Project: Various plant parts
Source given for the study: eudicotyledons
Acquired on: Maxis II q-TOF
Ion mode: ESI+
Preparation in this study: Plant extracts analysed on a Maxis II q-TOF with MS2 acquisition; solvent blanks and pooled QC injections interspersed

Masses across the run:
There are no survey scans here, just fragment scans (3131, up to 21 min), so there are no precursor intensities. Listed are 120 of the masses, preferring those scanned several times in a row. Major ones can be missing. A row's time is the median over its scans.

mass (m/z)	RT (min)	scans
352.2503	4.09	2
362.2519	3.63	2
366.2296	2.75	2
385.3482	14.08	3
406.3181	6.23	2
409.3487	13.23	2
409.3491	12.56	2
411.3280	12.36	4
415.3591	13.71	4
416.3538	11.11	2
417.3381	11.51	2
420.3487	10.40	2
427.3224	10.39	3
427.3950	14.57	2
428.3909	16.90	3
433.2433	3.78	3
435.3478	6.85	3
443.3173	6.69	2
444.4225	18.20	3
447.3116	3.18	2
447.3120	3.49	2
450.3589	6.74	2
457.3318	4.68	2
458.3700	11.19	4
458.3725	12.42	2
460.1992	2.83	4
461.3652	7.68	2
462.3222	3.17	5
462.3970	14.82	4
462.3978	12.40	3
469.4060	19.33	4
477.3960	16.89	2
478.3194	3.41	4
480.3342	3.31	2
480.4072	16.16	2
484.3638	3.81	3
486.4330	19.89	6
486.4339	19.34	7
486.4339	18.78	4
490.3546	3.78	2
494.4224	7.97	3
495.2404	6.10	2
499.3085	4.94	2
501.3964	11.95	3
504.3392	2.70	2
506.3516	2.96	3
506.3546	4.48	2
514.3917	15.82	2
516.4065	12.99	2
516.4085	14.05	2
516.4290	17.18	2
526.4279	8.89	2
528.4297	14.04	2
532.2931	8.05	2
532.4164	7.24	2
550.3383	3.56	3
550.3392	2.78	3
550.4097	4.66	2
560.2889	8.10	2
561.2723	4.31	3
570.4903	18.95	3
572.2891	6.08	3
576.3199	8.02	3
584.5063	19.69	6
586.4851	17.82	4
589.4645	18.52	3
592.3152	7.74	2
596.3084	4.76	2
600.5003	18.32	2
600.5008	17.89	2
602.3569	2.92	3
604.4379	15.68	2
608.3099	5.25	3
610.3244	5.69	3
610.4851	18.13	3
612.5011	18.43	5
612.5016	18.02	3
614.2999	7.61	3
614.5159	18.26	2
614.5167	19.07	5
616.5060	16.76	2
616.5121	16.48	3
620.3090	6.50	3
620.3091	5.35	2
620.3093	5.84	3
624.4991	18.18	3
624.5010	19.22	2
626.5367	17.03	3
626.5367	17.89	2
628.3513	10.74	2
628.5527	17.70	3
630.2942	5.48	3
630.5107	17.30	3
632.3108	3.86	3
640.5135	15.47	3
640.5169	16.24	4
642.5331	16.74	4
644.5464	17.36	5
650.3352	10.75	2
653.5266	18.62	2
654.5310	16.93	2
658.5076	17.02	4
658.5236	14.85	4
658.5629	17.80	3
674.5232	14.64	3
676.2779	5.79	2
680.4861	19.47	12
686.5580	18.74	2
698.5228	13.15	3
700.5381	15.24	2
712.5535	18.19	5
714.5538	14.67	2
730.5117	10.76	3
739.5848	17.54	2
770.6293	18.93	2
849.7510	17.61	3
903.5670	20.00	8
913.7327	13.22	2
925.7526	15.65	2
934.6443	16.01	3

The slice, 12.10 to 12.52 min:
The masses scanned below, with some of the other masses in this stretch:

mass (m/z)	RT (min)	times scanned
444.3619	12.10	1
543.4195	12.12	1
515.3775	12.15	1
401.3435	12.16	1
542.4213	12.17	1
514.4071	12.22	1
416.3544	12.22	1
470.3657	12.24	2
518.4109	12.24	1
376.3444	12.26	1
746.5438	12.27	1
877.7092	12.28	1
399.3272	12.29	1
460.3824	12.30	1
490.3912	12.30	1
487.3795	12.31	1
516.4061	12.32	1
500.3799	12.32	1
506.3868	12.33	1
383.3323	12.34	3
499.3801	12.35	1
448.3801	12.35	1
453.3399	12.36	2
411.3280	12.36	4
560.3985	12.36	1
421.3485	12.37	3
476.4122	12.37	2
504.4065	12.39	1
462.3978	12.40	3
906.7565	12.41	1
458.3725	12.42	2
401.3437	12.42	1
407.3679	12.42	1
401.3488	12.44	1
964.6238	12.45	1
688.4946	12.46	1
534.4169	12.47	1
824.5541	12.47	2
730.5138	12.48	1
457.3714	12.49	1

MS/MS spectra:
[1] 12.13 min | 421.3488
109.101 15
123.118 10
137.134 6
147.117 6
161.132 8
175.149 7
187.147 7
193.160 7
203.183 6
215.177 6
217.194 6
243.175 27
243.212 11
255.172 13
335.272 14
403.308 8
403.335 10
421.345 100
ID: Best ion formula, uncertain: C30H45O+.
Peak formulas, by exact mass: 109.101: C8H13+; 147.117: C11H15+; 187.147: C14H19+; 193.160: C13H21O+; 243.175: C17H23O+ (loss of C13H22); 243.212: C18H27+ (loss of C12H18O); 335.272: C25H35+ (loss of C5H10O); 403.335: C30H43+ (loss of H2O); 421.345: C30H45O+ precursor

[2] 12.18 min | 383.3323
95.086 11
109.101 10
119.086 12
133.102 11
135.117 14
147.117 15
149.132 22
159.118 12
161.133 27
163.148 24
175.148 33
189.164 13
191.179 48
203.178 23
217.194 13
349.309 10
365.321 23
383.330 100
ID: The ion is C27H43O+.
Peak formulas, by exact mass: 95.086: C7H11+; 109.101: C8H13+; 119.086: C9H11+; 147.117: C11H15+; 159.118: C12H15+; 217.194: C16H25+ (loss of C11H18O); 365.321: C27H41+ (loss of H2O); 383.330: C27H43O+ precursor

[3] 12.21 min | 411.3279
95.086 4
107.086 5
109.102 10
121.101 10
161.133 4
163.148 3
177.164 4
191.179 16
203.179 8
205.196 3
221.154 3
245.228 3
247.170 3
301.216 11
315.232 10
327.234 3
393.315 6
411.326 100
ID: The ion is C28H43O2+.
Peak formulas, by exact mass: 95.086: C7H11+; 107.086: C8H11+; 109.102: C8H13+; 177.164: C13H21+; 205.196: C15H25+; 221.154: C14H21O2+ (loss of C14H22); 245.228: C18H29+ (loss of C10H14O2); 247.170: C16H23O2+ (loss of C12H20); 301.216: C20H29O2+ (loss of C8H14); 315.232: C21H31O2+ (loss of C7H12); 393.315: C28H41O+ (loss of H2O); 411.326: C28H43O2+ precursor

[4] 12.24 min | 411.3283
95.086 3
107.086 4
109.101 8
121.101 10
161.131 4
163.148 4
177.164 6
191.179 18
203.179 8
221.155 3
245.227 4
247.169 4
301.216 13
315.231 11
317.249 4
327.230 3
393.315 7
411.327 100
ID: The ion is C28H43O2+.
Peak formulas, by exact mass: 95.086: C7H11+; 107.086: C8H11+; 109.101: C8H13+; 177.164: C13H21+; 245.227: C18H29+ (loss of C10H14O2); 247.169: C16H23O2+ (loss of C12H20); 301.216: C20H29O2+ (loss of C8H14); 315.231: C21H31O2+ (loss of C7H12); 317.249: C21H33O2+ (loss of C7H10); 327.230: C22H31O2+ (loss of C6H12); 393.315: C28H41O+ (loss of H2O); 411.327: C28H43O2+ precursor

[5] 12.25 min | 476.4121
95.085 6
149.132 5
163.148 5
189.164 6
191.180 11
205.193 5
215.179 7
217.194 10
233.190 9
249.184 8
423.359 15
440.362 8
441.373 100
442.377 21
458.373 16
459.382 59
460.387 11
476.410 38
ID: The ion is C30H54NO3+.
Peak formulas, by exact mass: 95.085: C7H11+; 215.179: C16H23+; 217.194: C16H25+; 233.190: C16H25O+; 249.184: C16H25O2+; 441.373: C30H49O2+ (loss of H2O + NH3); 458.373: C30H50O3+•; 459.382: C30H51O3+ (loss of NH3); 476.410: C30H54NO3+ precursor

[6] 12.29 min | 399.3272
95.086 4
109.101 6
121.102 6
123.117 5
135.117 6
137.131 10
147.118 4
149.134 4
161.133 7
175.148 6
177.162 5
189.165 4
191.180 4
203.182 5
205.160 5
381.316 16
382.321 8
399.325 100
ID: The ion is C27H43O2+.
Peak formulas, by exact mass: 95.086: C7H11+; 109.101: C8H13+; 137.131: C10H17+; 381.316: C27H41O+ (loss of H2O); 399.325: C27H43O2+ precursor

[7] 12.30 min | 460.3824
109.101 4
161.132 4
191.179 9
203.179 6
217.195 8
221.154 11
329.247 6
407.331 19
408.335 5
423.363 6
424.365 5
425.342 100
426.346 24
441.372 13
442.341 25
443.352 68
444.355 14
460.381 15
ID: Likely formula C29H46O3 ([M+NH4]+, ion C29H50NO3+).
Peak formulas, by exact mass: 109.101: C8H13+; 217.195: C16H25+; 221.154: C14H21O2+; 329.247: C22H33O2+ (loss of C7H17NO); 407.331: C29H43O+ (loss of 2 H2O + NH3); 425.342: C29H45O2+ (loss of H2O + NH3); 443.352: C29H47O3+ (loss of NH3); 460.381: C29H50NO3+ precursor

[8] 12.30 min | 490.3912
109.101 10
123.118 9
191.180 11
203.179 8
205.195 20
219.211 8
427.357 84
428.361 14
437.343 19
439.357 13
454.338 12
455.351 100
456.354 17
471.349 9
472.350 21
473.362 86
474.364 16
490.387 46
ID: The ion is C30H52NO4+.
Peak formulas, by exact mass: 109.101: C8H13+; 205.195: C15H25+; 219.211: C16H27+; 427.357: C29H47O2+ (loss of CH5NO2); 437.343: C30H45O2+ (loss of 2 H2O + NH3); 455.351: C30H47O3+ (loss of H2O + NH3); 473.362: C30H49O4+ (loss of NH3); 490.387: C30H52NO4+ precursor

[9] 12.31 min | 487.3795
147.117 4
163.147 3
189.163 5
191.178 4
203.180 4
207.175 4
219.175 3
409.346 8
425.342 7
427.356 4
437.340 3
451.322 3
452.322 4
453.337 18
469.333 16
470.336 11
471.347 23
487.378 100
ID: The ion is C31H51O4+.
Peak formulas, by exact mass: 147.117: C11H15+; 207.175: C14H23O+; 219.175: C15H23O+; 409.346: C29H45O+ (loss of C2H6O3); 425.342: C29H45O2+ (loss of C2H6O2); 427.356: C29H47O2+ (loss of C2H4O2); 437.340: C30H45O2+; 453.337: C30H45O3+; 471.347: C30H47O4+ (loss of CH4); 487.378: C31H51O4+ precursor

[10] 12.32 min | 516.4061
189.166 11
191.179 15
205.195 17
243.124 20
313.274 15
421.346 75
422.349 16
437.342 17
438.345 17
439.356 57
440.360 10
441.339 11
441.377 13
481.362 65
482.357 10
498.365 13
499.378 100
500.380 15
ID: Likely formula C32H50O4 ([M+NH4]+, ion C32H54NO4+).
Peak formulas, by exact mass: 205.195: C15H25+; 243.124: C15H17NO2+•; 313.274: C19H37O3+; 421.346: C30H45O+; 437.342: C30H45O2+; 439.356: C30H47O2+ (loss of C2H7NO2); 499.378: C32H51O4+ (loss of NH3)

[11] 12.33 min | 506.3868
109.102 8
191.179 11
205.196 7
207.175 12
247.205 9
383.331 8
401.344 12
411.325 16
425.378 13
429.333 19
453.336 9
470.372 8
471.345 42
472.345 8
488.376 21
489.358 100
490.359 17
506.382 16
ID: The ion is C30H52NO5+.
Peak formulas, by exact mass: 207.175: C14H23O+; 247.205: C17H27O+; 383.331: C27H43O+ (loss of C3H9NO4); 401.344: C27H45O2+ (loss of C3H7NO3); 411.325: C28H43O2+; 453.336: C30H45O3+ (loss of 2 H2O + NH3); 471.345: C30H47O4+ (loss of H2O + NH3); 488.376: C30H50NO4+ (loss of H2O); 489.358: C30H49O5+ (loss of NH3); 506.382: C30H52NO5+ precursor

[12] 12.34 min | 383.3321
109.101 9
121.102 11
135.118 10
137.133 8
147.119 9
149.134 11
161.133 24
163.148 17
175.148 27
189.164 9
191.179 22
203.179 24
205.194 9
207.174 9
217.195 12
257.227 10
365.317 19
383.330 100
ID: The ion is C27H43O+.
Peak formulas, by exact mass: 109.101: C8H13+; 205.194: C15H25+ (loss of C12H18O); 207.174: C14H23O+ (loss of C13H20); 217.195: C16H25+ (loss of C11H18O); 257.227: C19H29+ (loss of C8H14O); 383.330: C27H43O+ precursor

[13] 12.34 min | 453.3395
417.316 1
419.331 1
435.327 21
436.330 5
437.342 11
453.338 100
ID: The ion is C30H45O3+.
Peak formulas, by exact mass: 435.327: C30H43O2+ (loss of H2O); 453.338: C30H45O3+ precursor

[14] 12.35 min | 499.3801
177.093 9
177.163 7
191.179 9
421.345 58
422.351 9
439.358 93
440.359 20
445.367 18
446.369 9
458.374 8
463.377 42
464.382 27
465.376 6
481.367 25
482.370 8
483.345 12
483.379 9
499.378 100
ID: The ion is C32H51O4+.
Peak formulas, by exact mass: 421.345: C30H45O+ (loss of C2H6O3); 439.358: C30H47O2+ (loss of C2H4O2); 445.367: C29H49O3+ (loss of C3H2O); 481.367: C32H49O3+ (loss of H2O); 483.345: C31H47O4+ (loss of CH4); 499.378: C32H51O4+ precursor

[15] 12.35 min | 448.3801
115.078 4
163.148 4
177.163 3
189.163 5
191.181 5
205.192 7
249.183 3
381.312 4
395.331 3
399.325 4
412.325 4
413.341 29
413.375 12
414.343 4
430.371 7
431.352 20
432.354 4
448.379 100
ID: The ion is C28H50NO3+.
Peak formulas, by exact mass: 177.163: C13H21+; 395.331: C28H43O+ (loss of 2 H2O + NH3); 399.325: C27H43O2+; 413.341: C28H45O2+ (loss of H2O + NH3); 431.352: C28H47O3+ (loss of NH3); 448.379: C28H50NO3+ precursor

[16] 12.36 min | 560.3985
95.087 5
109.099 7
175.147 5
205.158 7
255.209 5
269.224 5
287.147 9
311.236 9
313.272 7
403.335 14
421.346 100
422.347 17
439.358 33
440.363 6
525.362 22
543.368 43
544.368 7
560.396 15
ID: Best ion formula, uncertain: C33H54NO6+.
Peak formulas, by exact mass: 205.158: C14H21O+; 311.236: C22H31O+; 313.272: C19H37O3+; 403.335: C30H43+; 421.346: C30H45O+ (loss of C3H9NO5); 439.358: C30H47O2+ (loss of C3H7NO4); 543.368: C33H51O6+ (loss of NH3); 560.396: C33H54NO6+ precursor

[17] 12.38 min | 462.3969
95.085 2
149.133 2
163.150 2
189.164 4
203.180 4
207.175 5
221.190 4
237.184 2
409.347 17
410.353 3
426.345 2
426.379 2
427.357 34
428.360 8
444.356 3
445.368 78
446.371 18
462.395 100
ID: The ion is C29H52NO3+.
Peak formulas, by exact mass: 207.175: C14H23O+; 221.190: C15H25O+; 409.347: C29H45O+ (loss of 2 H2O + NH3); 427.357: C29H47O2+ (loss of H2O + NH3); 445.368: C29H49O3+ (loss of NH3); 462.395: C29H52NO3+ precursor

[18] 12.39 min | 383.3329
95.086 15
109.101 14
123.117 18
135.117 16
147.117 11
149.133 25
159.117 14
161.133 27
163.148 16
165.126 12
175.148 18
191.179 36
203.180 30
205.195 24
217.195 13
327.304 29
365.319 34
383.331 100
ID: The ion is C27H43O+.
Peak formulas, by exact mass: 95.086: C7H11+; 109.101: C8H13+; 147.117: C11H15+; 159.117: C12H15+; 205.195: C15H25+ (loss of C12H18O); 217.195: C16H25+ (loss of C11H18O); 327.304: C24H39+ (loss of C3H4O); 365.319: C27H41+ (loss of H2O); 383.331: C27H43O+ precursor

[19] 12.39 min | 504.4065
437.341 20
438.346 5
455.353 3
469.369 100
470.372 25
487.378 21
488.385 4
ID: Likely formula C31H50O4 ([M+NH4]+, ion C31H54NO4+).
Peak formulas, by exact mass: 437.341: C30H45O2+; 469.369: C31H49O3+ (loss of H2O + NH3); 487.378: C31H51O4+ (loss of NH3)

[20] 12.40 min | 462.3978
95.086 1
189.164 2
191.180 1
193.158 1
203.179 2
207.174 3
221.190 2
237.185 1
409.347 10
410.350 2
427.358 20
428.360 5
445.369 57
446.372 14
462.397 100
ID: The ion is C29H52NO3+.
Peak formulas, by exact mass: 207.174: C14H23O+; 409.347: C29H45O+ (loss of 2 H2O + NH3); 427.358: C29H47O2+ (loss of H2O + NH3); 445.369: C29H49O3+ (loss of NH3); 462.397: C29H52NO3+ precursor

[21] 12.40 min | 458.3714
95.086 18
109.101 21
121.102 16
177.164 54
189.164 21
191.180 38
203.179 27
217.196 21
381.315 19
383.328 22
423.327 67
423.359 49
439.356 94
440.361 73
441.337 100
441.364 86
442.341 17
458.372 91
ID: Best ion formula, uncertain: C30H49O3+. The selected precursor is its M+1 isotope peak.

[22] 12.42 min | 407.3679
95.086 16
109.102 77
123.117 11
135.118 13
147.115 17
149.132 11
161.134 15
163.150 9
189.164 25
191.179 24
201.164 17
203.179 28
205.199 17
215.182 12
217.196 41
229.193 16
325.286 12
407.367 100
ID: The ion is C30H47+.
Peak formulas, by exact mass: 95.086: C7H11+; 109.102: C8H13+; 201.164: C15H21+; 217.196: C16H25+ (loss of C14H22); 407.367: C30H47+ precursor
Candidates for C30H50O2 [M+H-2H2O]+, with the chance of each: 0.13 Betulin, C=C(C)C1CCC2(CO)CCC3(C)C(CCC4C5(C)CCC(O)C(C)(C)C5CCC43C)C12; 0.87 none of these

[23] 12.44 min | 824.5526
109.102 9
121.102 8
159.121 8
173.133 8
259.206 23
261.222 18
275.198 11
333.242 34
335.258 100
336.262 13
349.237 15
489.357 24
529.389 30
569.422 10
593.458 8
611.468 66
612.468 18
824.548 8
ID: Low-mass fragments fit 173.133 C13H17+, 109.102 C8H13+.

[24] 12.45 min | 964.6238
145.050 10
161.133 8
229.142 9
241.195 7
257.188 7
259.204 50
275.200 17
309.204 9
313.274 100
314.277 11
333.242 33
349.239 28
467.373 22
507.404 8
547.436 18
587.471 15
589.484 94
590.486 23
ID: Unassigned.

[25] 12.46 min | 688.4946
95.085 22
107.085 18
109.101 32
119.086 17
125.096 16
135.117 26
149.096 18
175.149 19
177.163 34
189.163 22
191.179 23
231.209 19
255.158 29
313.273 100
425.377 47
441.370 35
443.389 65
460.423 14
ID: Low-mass fragments fit 149.096 C10H13O+, 119.086 C9H11+, 109.101 C8H13+, 107.085 C8H11+, 95.085 C7H11+. Formula candidates: C35H72NNaO8P+ 0.17.

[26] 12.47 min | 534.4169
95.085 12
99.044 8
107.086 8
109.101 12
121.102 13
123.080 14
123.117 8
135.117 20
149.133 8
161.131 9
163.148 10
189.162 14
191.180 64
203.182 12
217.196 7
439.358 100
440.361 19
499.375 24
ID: Likely formula C32H52O5 ([M+NH4]+, ion C32H56NO5+). Likely class: Prenol lipids.
Peak formulas, by exact mass: 95.085: C7H11+; 99.044: C5H7O2+; 107.086: C8H11+; 109.101: C8H13+; 123.080: C8H11O+; 217.196: C16H25+; 439.358: C30H47O2+

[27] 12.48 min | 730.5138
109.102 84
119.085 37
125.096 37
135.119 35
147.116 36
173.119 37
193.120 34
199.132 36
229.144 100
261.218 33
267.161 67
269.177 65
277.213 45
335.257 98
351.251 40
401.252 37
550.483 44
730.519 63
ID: Low-mass fragments fit 147.116 C11H15+, 125.096 C8H13O+, 119.085 C9H11+, 109.102 C8H13+.

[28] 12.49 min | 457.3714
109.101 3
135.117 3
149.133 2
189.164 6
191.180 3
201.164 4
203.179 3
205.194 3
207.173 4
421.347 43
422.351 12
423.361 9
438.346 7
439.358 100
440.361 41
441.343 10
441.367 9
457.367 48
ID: Likely formula C30H48O3 ([M+H]+, ion C30H49O3+).
Peak formulas, by exact mass: 201.164: C15H21+; 421.347: C30H45O+ (loss of 2 H2O); 439.358: C30H47O2+ (loss of H2O); 457.367: C30H49O3+ precursor
Candidates for C30H48O3 [M+H]+, with the chance of each: 0.22 Bryonolic acid, CC1(C(=O)O)CCC2(C)CCC3(C)C4=C(CCC3(C)C2C1)C1(C)CCC(O)C(C)(C)C1CC4; 0.11 Beta-Peltoboykinolic Acid, CC1(C)CCC2(C)CCC3(C(=O)O)C(=CCC4C5(C)CCC(O)C(C)(C)C5CCC43C)C2C1; 0.07 Polpunonic acid, CC1C(=O)CCC2C1(C)CCC1C2(C)CCC2(C)C3CC(C)(C(=O)O)CCC3(C)CCC12C; 0.05 Katonic acid, CC1(C(=O)O)CCC2(C)CCC3(C)C(=CCC4C5(C)CCC(O)C(C)(C)C5CCC43C)C2C1; 0.55 none of these

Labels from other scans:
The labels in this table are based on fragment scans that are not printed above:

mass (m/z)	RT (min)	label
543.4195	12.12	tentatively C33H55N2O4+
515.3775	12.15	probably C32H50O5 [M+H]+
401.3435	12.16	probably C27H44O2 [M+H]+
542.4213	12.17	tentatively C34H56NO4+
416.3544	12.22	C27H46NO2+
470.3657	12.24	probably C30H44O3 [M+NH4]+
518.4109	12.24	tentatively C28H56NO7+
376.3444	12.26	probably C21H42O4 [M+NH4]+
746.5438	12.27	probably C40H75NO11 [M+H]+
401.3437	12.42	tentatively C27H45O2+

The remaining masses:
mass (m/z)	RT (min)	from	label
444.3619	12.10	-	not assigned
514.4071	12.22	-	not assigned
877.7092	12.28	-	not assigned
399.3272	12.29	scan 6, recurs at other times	C27H43O2+ (perhaps background, or a peak's tail)
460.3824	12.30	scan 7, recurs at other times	probably C29H46O3 [M+NH4]+ (perhaps background, or a peak's tail)
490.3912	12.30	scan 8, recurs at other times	C30H52NO4+ (perhaps background, or a peak's tail)
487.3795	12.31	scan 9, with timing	probably [M+H]+ of the molecule that gives 504.4065 (C31H50O4)
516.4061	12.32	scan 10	probably C32H50O4 [M+NH4]+
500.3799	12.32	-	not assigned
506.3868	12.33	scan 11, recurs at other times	C30H52NO5+ (perhaps background, or a peak's tail)
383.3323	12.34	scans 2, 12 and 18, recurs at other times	C27H43O+ (perhaps background, or a peak's tail)
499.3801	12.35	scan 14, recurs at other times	C32H51O4+ (perhaps background, or a peak's tail)
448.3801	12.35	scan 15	C28H50NO3+
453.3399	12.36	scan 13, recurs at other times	C30H45O3+ (perhaps background, or a peak's tail)
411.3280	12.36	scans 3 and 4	C28H43O2+
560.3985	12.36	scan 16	tentatively C33H54NO6+
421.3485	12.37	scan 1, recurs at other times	tentatively C30H45O+ (perhaps background, or a peak's tail)
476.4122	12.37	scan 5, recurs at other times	C30H54NO3+ (perhaps background, or a peak's tail)
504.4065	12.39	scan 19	probably C31H50O4 [M+NH4]+
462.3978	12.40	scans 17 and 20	C29H52NO3+
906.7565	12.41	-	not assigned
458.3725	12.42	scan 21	perhaps an isotope peak of C30H49O3+
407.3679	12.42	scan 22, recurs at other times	C30H47+ (perhaps background, or a peak's tail)
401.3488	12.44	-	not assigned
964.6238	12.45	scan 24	not assigned
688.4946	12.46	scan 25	not assigned
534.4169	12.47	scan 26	probably C32H52O5 [M+NH4]+
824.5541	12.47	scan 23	not assigned
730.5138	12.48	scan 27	not assigned
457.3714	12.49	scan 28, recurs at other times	probably C30H48O3 [M+H]+ (perhaps background, or a peak's tail)

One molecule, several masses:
- At 12.39 min, 2 masses probably come from one molecule, C31H50O4: 504.4065 [M+NH4]+ and 487.3795 [M+H]+.